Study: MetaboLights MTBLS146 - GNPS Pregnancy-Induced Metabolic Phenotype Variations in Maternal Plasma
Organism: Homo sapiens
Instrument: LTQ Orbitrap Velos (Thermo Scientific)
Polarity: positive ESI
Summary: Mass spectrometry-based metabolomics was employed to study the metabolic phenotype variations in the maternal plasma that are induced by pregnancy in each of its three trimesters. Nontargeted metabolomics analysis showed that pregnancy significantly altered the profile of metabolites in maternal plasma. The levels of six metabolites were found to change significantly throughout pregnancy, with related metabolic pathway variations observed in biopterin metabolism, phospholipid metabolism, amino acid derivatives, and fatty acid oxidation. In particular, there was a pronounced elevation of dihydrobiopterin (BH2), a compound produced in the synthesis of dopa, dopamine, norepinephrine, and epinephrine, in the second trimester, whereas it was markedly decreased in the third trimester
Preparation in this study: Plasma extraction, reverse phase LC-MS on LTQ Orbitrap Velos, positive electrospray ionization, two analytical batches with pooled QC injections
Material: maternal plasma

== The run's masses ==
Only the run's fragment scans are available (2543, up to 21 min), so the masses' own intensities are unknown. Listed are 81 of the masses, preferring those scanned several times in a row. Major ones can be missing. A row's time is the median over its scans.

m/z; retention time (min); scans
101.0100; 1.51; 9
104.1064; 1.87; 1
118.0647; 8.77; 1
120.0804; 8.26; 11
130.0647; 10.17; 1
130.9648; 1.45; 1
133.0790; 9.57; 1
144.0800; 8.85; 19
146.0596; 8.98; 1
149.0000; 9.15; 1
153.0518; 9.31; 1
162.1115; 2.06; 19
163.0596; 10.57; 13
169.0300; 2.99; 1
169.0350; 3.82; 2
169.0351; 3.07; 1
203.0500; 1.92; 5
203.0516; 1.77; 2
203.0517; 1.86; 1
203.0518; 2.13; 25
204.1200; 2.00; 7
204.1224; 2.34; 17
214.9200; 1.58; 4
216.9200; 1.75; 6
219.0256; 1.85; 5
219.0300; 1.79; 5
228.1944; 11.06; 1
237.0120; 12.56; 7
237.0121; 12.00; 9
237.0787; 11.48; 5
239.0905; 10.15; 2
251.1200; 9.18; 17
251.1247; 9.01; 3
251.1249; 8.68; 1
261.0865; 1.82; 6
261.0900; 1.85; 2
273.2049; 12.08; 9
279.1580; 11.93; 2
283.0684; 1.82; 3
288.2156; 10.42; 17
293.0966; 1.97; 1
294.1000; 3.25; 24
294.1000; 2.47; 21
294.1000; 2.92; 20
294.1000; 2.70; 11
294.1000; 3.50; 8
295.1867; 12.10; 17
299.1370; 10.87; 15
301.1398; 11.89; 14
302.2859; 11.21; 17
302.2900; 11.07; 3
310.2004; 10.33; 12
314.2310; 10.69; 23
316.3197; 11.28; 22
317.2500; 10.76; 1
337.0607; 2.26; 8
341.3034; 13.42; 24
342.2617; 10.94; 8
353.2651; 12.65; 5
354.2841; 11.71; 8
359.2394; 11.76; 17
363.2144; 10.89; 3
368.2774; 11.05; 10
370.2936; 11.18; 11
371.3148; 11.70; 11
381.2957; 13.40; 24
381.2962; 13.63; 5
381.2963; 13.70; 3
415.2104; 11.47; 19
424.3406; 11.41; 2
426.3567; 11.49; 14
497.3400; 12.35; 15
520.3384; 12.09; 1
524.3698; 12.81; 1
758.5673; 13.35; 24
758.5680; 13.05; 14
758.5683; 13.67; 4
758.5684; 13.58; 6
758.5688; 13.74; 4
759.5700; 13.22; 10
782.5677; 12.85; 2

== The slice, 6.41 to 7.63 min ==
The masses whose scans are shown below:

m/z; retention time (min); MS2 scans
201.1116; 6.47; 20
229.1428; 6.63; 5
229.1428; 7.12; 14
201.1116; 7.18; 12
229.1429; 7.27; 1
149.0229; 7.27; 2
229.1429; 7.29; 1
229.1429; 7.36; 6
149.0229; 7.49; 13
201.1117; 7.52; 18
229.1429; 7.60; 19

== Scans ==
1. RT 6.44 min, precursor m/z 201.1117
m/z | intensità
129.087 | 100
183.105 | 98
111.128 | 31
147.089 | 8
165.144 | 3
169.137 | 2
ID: Tentative composition C10H17O4+. This scan alone may not settle the call. Some main peaks are unassigned, so the spectrum may be mixed.

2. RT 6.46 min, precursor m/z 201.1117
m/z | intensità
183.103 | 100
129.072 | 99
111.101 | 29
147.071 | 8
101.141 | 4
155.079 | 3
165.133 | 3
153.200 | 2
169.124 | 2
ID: Tentative composition C10H17O4+. This scan alone may not settle the call.

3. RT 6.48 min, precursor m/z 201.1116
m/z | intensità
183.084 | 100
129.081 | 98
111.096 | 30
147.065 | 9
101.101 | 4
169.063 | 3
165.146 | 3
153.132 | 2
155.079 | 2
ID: Tentative composition C10H17O4+. This scan alone may not settle the call. Some main peaks are unassigned, so the spectrum may be mixed.

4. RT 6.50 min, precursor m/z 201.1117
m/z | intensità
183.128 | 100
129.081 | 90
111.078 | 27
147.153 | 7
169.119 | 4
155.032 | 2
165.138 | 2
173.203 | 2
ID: Tentative composition C10H17O4+. This scan alone may not settle the call. Some main peaks are unassigned, so the spectrum may be mixed.

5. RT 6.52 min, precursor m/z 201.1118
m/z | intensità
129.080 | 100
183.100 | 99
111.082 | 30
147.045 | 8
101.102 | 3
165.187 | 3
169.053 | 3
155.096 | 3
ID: Tentative composition C10H17O4+. This scan alone may not settle the call. Some main peaks are unassigned, so the spectrum may be mixed.

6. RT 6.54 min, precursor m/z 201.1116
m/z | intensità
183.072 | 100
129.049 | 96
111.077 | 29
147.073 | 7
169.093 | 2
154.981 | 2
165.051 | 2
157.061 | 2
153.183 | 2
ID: Tentative composition C10H17O4+. This scan alone may not settle the call. Some main peaks are unassigned, so the spectrum may be mixed.

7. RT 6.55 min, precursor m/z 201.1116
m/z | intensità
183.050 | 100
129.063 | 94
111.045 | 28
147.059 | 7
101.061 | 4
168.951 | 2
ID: Tentative composition C10H17O4+. This scan alone may not settle the call. Some main peaks are unassigned, so the spectrum may be mixed.

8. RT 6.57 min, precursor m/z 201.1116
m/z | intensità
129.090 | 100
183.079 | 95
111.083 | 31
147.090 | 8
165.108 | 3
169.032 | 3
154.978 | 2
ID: Tentative composition C10H17O4+. This scan alone may not settle the call. Some main peaks are unassigned, so the spectrum may be mixed.

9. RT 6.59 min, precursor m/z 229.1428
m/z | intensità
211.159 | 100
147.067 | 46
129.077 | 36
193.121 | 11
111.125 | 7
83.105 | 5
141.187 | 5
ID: Tentative composition C12H21O4+. This scan alone may not settle the call. Some main peaks are unassigned, so the spectrum may be mixed.

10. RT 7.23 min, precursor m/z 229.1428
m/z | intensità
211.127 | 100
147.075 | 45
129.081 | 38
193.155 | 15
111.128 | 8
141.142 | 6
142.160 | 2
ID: Tentative composition C12H21O4+. This scan alone may not settle the call. Some main peaks are unassigned, so the spectrum may be mixed.

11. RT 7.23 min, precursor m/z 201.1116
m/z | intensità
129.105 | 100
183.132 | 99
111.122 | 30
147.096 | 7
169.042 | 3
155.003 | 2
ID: Tentative composition C10H17O4+. This scan alone may not settle the call. Some main peaks are unassigned, so the spectrum may be mixed.

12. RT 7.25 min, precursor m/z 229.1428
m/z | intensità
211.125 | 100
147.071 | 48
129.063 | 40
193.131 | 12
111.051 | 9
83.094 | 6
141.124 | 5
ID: C12H21O4+; most likely C12H20O4 as [M+H]+. No structure assigned. Some main peaks are unassigned, so the spectrum may be mixed.

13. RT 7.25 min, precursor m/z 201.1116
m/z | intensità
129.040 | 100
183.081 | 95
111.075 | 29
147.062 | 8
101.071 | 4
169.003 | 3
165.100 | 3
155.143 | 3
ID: Tentative composition C10H17O4+. This scan alone may not settle the call. Some main peaks are unassigned, so the spectrum may be mixed.

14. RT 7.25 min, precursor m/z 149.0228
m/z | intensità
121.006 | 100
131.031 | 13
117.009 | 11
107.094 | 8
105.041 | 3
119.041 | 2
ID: Tentative composition C8H5O3+. This scan alone may not settle the call. Some main peaks are unassigned, so the spectrum may be mixed.

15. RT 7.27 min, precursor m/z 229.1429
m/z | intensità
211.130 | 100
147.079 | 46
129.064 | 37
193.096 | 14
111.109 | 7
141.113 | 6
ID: Tentative composition C12H21O4+. This scan alone may not settle the call.

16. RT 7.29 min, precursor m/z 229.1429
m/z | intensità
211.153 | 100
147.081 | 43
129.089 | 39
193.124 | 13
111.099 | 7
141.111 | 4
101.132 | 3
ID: Tentative composition C12H21O4+. This scan alone may not settle the call. Some main peaks are unassigned, so the spectrum may be mixed.

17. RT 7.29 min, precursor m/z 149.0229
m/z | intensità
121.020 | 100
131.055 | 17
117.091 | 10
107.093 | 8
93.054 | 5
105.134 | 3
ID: Tentative composition C8H5O3+. This scan alone may not settle the call. Some main peaks are unassigned, so the spectrum may be mixed.

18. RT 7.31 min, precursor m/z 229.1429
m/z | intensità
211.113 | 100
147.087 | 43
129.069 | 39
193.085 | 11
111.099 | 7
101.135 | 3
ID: Tentative composition C12H21O4+. This scan alone may not settle the call. Some main peaks are unassigned, so the spectrum may be mixed.

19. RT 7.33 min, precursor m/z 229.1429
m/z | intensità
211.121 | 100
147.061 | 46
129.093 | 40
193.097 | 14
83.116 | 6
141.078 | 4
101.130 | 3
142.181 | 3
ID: The ion is C12H21O4+. This scan alone may not settle the call. Some main peaks are unassigned, so the spectrum may be mixed.

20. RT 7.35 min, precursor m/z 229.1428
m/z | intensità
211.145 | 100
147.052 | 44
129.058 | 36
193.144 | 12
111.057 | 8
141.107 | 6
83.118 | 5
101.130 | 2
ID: Tentative composition C12H21O4+. This scan alone may not settle the call. Some main peaks are unassigned, so the spectrum may be mixed.

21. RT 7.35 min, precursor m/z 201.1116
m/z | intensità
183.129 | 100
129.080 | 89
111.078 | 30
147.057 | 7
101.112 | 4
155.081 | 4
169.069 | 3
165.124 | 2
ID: Tentative composition C10H17O4+. This scan alone may not settle the call. Some main peaks are unassigned, so the spectrum may be mixed.

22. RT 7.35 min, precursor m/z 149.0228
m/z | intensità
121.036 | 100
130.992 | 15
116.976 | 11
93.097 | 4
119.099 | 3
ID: Tentative composition C8H5O3+. This scan alone may not settle the call. Some main peaks are unassigned, so the spectrum may be mixed.

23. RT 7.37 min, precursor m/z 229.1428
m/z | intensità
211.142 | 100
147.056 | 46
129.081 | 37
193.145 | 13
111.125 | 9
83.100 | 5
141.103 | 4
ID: Tentative composition C12H21O4+. This scan alone may not settle the call. Some main peaks are unassigned, so the spectrum may be mixed.

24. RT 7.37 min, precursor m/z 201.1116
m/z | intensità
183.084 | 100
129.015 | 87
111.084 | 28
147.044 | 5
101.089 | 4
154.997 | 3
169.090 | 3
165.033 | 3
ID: Tentative composition C10H17O4+. This scan alone may not settle the call. Some main peaks are unassigned, so the spectrum may be mixed.

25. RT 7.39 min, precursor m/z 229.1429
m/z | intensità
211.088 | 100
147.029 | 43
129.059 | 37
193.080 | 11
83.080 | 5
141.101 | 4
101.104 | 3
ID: Tentative composition C12H21O4+. This scan alone may not settle the call. Some main peaks are unassigned, so the spectrum may be mixed.

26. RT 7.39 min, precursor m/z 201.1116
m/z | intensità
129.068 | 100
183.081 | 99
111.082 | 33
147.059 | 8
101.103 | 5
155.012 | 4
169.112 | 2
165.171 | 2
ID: Tentative composition C10H17O4+. This scan alone may not settle the call. Some main peaks are unassigned, so the spectrum may be mixed.

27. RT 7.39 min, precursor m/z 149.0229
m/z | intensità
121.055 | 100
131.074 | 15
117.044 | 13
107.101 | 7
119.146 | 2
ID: Tentative composition C8H5O3+. This scan alone may not settle the call. Some main peaks are unassigned, so the spectrum may be mixed.

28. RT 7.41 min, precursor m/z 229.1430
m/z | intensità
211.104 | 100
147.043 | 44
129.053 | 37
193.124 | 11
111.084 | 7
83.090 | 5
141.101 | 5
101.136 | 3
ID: Tentative composition C12H21O4+. This scan alone may not settle the call. Some main peaks are unassigned, so the spectrum may be mixed.

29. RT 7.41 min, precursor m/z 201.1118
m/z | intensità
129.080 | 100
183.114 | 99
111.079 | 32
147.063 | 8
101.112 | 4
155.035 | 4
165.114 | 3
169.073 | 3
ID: Tentative composition C10H17O4+. This scan alone may not settle the call. Some main peaks are unassigned, so the spectrum may be mixed.

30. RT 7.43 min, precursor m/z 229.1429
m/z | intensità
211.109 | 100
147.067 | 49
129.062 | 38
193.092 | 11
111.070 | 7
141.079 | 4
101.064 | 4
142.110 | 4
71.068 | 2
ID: The ion is C12H21O4+. This scan alone may not settle the call. Some main peaks are unassigned, so the spectrum may be mixed.

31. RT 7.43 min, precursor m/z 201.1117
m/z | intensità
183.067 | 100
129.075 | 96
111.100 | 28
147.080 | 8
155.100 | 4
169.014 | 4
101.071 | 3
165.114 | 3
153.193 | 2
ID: Tentative composition C10H17O4+. This scan alone may not settle the call. Some main peaks are unassigned, so the spectrum may be mixed.

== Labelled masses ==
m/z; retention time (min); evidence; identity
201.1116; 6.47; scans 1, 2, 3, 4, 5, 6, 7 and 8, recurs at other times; tentatively C10H17O4+ (the spectrum may be mixed) (perhaps background, or a peak's tail)
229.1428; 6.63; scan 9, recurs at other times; tentatively C12H21O4+ (the spectrum may be mixed) (perhaps background, or a peak's tail)
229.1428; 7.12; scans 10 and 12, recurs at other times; probably C12H20O4 [M+H]+ (the spectrum may be mixed) (perhaps background, or a peak's tail)
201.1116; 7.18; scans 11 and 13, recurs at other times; tentatively C10H17O4+ (the spectrum may be mixed) (perhaps background, or a peak's tail)
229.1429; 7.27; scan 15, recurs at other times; tentatively C12H21O4+ (perhaps background, or a peak's tail)
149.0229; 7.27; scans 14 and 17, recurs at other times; tentatively C8H5O3+ (the spectrum may be mixed) (perhaps background, or a peak's tail)
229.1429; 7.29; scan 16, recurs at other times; tentatively C12H21O4+ (the spectrum may be mixed) (perhaps background, or a peak's tail)
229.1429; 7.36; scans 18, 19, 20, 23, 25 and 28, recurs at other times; tentatively C12H21O4+ (the spectrum may be mixed) (perhaps background, or a peak's tail)
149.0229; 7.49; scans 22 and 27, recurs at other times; tentatively C8H5O3+ (the spectrum may be mixed) (perhaps background, or a peak's tail)
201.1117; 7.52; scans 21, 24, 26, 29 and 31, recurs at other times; tentatively C10H17O4+ (the spectrum may be mixed) (perhaps background, or a peak's tail)
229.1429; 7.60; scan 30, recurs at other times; probably C12H21O4+ (the spectrum may be mixed) (perhaps background, or a peak's tail)